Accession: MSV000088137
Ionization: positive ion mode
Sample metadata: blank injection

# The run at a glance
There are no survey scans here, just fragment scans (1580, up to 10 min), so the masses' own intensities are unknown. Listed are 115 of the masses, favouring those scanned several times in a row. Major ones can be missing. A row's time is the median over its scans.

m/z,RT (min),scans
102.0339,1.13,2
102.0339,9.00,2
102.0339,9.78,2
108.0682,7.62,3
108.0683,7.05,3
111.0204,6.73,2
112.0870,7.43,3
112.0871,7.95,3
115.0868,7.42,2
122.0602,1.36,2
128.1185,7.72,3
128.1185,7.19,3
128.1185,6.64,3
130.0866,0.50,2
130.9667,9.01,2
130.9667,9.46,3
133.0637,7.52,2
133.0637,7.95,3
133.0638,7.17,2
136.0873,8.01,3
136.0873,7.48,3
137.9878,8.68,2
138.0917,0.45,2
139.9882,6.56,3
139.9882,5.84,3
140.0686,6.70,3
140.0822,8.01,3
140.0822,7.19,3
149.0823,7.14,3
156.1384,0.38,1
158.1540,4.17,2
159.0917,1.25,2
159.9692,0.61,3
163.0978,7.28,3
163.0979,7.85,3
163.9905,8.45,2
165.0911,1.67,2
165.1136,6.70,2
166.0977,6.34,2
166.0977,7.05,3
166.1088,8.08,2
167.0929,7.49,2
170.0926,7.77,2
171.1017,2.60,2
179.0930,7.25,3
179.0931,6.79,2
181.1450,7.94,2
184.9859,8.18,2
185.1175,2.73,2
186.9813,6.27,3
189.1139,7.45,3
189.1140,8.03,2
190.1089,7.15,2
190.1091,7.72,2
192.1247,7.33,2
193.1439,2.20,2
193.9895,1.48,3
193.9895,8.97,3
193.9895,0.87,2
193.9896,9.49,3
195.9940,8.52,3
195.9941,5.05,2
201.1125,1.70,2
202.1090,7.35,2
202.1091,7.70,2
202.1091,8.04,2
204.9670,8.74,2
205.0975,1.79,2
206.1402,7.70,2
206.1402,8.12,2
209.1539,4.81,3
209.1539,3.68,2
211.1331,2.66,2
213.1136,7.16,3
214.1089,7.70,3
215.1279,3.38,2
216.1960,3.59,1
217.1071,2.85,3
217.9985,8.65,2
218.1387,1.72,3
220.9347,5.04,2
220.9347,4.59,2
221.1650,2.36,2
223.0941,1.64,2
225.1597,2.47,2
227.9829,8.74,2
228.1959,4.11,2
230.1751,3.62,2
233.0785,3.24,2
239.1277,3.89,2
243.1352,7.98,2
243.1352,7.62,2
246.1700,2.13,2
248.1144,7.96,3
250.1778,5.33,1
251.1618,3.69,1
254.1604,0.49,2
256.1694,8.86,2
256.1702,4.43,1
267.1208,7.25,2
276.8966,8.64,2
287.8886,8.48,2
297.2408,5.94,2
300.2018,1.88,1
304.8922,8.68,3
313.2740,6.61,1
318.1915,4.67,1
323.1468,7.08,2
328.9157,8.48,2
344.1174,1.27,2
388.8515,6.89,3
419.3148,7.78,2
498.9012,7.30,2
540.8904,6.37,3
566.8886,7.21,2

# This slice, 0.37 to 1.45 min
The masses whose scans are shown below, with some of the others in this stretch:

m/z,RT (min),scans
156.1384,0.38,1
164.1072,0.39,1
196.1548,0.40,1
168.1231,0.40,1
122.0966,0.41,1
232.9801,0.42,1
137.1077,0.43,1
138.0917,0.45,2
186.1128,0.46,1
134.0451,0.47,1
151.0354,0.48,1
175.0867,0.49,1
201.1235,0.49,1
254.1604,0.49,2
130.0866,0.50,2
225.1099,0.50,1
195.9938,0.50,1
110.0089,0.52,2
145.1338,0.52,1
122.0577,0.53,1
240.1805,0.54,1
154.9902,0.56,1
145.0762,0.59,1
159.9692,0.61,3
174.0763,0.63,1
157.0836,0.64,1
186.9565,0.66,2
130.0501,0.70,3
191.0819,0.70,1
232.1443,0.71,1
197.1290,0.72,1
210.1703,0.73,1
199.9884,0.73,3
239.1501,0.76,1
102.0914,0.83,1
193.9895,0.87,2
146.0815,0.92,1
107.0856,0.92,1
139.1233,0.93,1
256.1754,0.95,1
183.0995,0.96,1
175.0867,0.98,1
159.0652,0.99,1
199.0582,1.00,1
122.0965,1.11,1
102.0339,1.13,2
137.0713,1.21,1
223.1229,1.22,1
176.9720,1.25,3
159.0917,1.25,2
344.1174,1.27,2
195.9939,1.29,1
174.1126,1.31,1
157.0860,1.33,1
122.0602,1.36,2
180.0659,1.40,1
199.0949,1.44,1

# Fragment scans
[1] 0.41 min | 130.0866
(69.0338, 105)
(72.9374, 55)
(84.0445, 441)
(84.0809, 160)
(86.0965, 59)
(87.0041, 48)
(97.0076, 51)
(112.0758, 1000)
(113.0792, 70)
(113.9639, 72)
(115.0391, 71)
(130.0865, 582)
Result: C6H12NO2+; most likely C6H11NO2 as [M+H]+. No structure assigned.
Chance of each structure for C6H11NO2 [M+H]+:
  1-(2-Hydroxyethyl)pyrrolidin-2-one, O=C1CCCN1CCO (0.48)
  none of these (0.52)
Peak formulas, by exact mass:
  130.0865 = C6H12NO2+ precursor
  112.0758 = C6H10NO+ loss of H2O
  86.0965 = C5H12N+ loss of CO2
  84.0809 = C5H10N+ loss of CH2O2
  84.0445 = C4H6NO+ loss of C2H6O
  69.0338 = C4H5O+ loss of C2H7NO

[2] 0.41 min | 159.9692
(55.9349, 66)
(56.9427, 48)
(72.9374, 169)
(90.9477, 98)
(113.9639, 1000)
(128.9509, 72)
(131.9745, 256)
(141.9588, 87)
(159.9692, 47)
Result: Likely inorganic or metal-containing ion.

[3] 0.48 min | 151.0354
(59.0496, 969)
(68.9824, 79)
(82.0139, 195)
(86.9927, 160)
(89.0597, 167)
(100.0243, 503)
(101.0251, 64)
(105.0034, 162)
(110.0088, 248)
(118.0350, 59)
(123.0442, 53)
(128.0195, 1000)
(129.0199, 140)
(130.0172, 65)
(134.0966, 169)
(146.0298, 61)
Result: Likely magnesium adduct ion: MgC5H7N2O2+. This scan alone may not settle the call.

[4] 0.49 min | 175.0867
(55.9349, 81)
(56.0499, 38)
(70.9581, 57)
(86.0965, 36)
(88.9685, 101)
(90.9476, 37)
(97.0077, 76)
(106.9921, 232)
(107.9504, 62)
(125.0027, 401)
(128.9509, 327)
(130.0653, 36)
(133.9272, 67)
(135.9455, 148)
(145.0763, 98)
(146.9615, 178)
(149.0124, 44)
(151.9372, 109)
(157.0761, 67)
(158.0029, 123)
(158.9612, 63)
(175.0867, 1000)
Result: The ion is C10H11N2O+. Possibly formed in the source. Much of the strong signal is not assigned to this ion.

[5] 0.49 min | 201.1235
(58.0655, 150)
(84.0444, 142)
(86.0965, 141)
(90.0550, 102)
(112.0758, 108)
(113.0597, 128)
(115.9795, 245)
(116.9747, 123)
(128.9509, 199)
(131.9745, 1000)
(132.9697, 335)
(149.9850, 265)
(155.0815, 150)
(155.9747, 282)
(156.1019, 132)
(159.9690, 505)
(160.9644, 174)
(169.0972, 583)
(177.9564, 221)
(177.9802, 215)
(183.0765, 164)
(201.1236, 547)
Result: The ion is C9H17N2O3+. This scan alone may not settle the call. Much of the strong signal is not assigned to this ion.

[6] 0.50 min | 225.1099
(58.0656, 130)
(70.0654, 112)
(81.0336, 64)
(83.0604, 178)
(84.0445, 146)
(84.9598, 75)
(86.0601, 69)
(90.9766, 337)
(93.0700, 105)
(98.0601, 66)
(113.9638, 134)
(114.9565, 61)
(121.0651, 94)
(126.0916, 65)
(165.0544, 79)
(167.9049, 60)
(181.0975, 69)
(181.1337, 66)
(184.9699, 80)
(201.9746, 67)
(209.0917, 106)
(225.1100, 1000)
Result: Fragments with one fitting formula: 86.0601 C4H8NO+, 83.0604 C4H7N2+, 70.0654 C4H8N+, 58.0656 C3H8N+. Possible markers: 70.0654 (proline immonium).

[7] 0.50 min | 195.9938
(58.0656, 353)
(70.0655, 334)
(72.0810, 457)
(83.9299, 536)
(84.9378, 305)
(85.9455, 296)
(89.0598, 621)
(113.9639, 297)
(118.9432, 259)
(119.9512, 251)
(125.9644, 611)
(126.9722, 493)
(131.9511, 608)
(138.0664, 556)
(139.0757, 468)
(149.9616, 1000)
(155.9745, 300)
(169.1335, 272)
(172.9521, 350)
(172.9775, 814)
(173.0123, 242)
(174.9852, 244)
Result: Unknown.

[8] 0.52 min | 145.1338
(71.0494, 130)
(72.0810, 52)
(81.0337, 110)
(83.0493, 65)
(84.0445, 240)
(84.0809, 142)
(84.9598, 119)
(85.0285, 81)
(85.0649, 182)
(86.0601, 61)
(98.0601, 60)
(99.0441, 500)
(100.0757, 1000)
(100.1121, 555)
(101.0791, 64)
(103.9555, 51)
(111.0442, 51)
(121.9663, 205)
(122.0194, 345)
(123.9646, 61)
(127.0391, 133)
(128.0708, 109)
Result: Ion formula probably C7H17N2O+.
Peak formulas, by exact mass:
  100.1121 = C6H14N+ loss of CH3NO
  100.0757 = C5H10NO+ loss of C2H7N
  86.0601 = C4H8NO+ loss of C3H9N
  85.0649 = C5H9O+ loss of C2H8N2
  84.0809 = C5H10N+ loss of C2H7NO
  72.0810 = C4H10N+ loss of C3H7NO
  71.0494 = C4H7O+ loss of C3H10N2

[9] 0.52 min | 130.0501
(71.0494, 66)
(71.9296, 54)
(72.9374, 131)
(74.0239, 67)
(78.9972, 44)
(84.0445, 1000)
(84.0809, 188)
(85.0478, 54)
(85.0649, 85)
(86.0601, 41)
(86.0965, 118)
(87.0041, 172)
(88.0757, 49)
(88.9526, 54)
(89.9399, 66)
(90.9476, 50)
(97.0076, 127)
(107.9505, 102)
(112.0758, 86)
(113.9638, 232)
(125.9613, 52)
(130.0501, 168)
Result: C5H8NO3+; most likely C5H7NO3 as [M+H]+. No structure assigned.

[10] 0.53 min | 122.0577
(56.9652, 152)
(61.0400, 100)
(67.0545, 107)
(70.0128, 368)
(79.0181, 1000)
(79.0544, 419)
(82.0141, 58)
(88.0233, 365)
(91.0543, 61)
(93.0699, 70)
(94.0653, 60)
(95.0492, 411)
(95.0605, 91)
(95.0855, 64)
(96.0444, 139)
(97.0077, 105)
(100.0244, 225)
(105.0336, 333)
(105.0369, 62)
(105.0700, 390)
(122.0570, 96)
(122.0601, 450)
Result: C7H8NO+; most likely C7H7NO as [M+H]+. No structure assigned.
Chance of each structure for C7H7NO [M+H]+:
  Benzamide, NC(=O)c1ccccc1 (0.22)
  7-oxabicyclo[4.1.0]hept-3-ene-3-carbonitrile, N#CC1=CCC2OC2C1 (0.06)
  N#CC1C=CC2OC2C1 (in silico) (0.03)
  N#CC=C1CC2OC2C1 (in silico) (0.03)
  none of these (0.66)
Peak formulas, by exact mass:
  122.0601 = C7H8NO+ precursor
  105.0336 = C7H5O+ loss of NH3
  96.0444 = C5H6NO+ loss of C2H2
  95.0492 = C6H7O+ loss of HCN
  94.0653 = C6H8N+ loss of CO
  79.0544 = C6H7+ loss of HNCO
  79.0181 = C5H3O+ loss of C2H5N
  67.0545 = C5H7+ loss of C2HNO

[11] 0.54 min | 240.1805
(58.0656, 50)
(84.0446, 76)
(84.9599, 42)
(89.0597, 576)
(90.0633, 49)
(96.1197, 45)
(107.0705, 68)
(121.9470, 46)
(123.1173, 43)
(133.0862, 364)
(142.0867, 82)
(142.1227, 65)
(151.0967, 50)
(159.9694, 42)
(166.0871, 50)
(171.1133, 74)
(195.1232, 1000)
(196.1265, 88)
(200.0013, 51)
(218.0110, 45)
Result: Likely 3,6,9,12-Tetraoxatetradecan-1-ol, CCOCCOCCOCCOCCO (C10H22O5, [M+NH4]+). Likely class: Organooxygen compounds.
Chance of each structure for C10H22O5 [M+NH4]+:
  3,6,9,12-Tetraoxatetradecan-1-ol, CCOCCOCCOCCOCCO (0.70)
  none of these (0.30)
Peak formulas, by exact mass:
  195.1232 = C8H19O5+ loss of C2H7N
  151.0967 = C6H15O4+ from *OCCOCCOCCO
  123.1173 = C9H15+
  107.0705 = C4H11O3+ from *OCCOCCO
  89.0597 = C4H9O2+

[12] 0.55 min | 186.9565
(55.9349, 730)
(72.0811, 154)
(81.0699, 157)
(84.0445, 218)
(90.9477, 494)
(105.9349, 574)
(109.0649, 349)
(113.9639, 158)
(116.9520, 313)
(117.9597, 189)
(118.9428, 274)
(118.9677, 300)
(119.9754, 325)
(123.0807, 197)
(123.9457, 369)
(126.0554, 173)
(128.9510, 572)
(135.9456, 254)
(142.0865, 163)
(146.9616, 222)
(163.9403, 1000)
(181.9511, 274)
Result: Likely inorganic or metal-containing ion.

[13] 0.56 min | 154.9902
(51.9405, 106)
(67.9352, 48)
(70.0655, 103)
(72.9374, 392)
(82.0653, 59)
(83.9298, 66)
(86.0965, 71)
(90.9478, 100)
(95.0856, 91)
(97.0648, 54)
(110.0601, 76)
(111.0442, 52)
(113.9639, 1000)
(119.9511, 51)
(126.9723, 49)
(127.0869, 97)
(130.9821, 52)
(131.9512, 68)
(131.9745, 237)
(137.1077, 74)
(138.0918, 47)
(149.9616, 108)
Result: Likely inorganic or metal-containing ion.

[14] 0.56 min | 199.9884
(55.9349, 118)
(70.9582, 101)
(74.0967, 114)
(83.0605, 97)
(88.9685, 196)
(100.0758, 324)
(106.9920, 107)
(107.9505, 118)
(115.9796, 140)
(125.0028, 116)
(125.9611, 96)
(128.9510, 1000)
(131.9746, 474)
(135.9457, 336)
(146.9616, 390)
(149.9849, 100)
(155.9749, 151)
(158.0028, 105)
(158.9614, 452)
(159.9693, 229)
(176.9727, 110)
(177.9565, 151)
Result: Likely inorganic or metal-containing ion.

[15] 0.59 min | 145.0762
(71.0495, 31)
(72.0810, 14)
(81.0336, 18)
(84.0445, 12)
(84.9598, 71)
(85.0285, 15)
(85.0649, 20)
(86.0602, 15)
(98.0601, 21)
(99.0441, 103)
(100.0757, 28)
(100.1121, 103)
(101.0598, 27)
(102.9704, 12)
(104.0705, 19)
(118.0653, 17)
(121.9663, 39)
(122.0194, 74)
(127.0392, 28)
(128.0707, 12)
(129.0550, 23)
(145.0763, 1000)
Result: Ion formula probably C9H9N2+. The call may need more than this one scan.

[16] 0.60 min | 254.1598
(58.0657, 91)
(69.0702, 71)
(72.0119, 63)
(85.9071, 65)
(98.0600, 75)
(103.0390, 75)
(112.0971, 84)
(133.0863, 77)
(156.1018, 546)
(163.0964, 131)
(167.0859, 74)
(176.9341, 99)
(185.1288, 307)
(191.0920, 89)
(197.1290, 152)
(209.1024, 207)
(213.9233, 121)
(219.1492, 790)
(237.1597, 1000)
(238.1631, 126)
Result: Ion formula probably C10H24NO6+. This scan alone may not settle the call. Much of the strong signal is not assigned to this ion.

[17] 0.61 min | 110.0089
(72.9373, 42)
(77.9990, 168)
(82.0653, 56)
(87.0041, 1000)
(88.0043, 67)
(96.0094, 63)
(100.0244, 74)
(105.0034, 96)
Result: Likely magnesium adduct ion: MgC3H4NO2+.

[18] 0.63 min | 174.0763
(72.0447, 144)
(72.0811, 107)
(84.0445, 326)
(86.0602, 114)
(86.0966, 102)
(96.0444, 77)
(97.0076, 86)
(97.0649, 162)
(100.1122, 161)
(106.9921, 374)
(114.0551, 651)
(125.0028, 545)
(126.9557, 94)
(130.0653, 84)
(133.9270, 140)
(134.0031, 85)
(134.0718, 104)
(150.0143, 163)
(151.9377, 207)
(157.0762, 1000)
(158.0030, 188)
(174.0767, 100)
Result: C7H12NO4+; most likely C7H11NO4 as [M+H]+. No structure assigned. Much of the strong signal is not assigned to this ion.

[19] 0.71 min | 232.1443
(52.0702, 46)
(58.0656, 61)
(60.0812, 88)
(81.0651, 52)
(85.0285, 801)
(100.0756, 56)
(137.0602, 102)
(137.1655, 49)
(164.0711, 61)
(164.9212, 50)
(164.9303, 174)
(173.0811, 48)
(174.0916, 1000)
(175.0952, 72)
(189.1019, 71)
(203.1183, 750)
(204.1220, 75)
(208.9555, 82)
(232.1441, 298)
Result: Fragments with one fitting formula: 60.0812 C3H10N+, 58.0656 C3H8N+.

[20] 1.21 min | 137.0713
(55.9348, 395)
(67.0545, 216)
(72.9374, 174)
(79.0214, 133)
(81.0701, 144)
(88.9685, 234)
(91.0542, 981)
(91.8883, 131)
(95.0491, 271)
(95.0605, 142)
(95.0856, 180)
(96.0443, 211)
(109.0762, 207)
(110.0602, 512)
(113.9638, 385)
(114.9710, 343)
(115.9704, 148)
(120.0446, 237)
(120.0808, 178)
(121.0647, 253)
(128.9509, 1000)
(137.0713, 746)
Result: Ion formula probably C7H9N2O+.

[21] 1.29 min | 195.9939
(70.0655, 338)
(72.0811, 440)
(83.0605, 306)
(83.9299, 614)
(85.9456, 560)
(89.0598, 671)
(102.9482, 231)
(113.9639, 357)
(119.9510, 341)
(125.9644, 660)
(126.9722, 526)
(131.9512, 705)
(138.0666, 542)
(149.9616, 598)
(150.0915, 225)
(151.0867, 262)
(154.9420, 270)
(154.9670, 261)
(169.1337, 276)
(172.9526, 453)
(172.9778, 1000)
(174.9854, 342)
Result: Likely inorganic or metal-containing ion.

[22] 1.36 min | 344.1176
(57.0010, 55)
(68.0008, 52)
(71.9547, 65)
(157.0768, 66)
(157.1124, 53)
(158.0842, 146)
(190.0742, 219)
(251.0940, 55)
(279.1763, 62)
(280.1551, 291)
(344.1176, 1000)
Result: C16H18N5O2S+; most likely C16H17N5O2S as [M+H]+. No structure assigned.
Peak formulas, by exact mass:
  344.1176 = C16H18N5O2S+ precursor
  280.1551 = C16H18N5+ loss of O2S
  190.0742 = C10H10N2O2+•
  158.0842 = C10H10N2+•
  157.0768 = C10H9N2+
  68.0008 = C2N2O+•

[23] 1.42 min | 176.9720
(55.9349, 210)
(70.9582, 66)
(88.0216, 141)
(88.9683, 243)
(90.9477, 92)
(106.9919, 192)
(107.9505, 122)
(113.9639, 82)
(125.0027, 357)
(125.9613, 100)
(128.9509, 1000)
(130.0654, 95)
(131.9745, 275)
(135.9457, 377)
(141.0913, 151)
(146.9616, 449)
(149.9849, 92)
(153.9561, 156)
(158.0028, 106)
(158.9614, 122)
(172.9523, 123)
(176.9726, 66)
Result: Likely inorganic or metal-containing ion.

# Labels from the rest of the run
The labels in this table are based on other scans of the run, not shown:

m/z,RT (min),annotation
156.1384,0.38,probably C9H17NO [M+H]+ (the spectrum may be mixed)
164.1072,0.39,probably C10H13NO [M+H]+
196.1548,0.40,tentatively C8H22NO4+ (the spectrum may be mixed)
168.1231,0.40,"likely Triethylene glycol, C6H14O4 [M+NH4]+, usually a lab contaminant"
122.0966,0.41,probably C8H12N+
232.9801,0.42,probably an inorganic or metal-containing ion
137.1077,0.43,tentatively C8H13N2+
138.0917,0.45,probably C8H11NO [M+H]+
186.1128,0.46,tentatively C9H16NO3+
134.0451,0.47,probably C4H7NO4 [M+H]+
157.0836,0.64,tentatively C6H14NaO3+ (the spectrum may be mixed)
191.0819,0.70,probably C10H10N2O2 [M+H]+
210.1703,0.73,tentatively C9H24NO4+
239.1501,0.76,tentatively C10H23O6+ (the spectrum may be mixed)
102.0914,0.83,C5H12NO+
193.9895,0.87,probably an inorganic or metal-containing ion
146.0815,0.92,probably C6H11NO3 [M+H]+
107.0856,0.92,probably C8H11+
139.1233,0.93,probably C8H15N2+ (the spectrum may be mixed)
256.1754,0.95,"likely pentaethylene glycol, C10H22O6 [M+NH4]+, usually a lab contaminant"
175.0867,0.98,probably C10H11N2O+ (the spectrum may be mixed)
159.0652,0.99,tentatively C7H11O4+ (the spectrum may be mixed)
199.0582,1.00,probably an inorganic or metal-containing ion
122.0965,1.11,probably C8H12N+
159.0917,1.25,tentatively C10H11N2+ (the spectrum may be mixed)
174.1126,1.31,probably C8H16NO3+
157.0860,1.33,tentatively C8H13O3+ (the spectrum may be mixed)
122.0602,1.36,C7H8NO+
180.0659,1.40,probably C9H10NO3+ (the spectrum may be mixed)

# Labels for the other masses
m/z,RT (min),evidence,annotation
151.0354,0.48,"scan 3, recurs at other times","probably a magnesium adduct ion (perhaps background, or a peak's tail)"
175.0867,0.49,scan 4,probably C10H11N2O+ (the spectrum may be mixed)
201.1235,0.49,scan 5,probably C9H17N2O3+ (the spectrum may be mixed)
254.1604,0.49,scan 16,tentatively C10H24NO6+ (the spectrum may be mixed)
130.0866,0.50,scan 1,probably C6H11NO2 [M+H]+
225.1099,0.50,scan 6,unassigned
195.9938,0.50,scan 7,unassigned
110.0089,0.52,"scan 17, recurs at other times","probably a magnesium adduct ion (perhaps background, or a peak's tail)"
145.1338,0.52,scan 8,tentatively C7H17N2O+
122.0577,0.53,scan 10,probably C7H7NO [M+H]+
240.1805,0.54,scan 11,"likely 3,6,9,12-Tetraoxatetradecan-1-ol, C10H22O5 [M+NH4]+, usually a lab contaminant"
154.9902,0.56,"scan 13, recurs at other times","probably an inorganic or metal-containing ion (perhaps background, or a peak's tail)"
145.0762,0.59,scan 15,tentatively C9H9N2+
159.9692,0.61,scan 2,probably an inorganic or metal-containing ion
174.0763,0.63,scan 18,probably C7H11NO4 [M+H]+ (the spectrum may be mixed)
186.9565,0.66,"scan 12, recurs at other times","probably an inorganic or metal-containing ion (perhaps background, or a peak's tail)"
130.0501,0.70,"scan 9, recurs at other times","probably C5H7NO3 [M+H]+ (perhaps background, or a peak's tail)"
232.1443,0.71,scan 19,unassigned
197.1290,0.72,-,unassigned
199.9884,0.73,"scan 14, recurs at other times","probably an inorganic or metal-containing ion (perhaps background, or a peak's tail)"
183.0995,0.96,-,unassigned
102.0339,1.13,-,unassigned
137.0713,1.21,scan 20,tentatively C7H9N2O+
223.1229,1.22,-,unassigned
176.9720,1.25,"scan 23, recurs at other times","probably an inorganic or metal-containing ion (perhaps background, or a peak's tail)"
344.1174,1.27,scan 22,probably C16H17N5O2S [M+H]+
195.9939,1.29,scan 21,probably an inorganic or metal-containing ion
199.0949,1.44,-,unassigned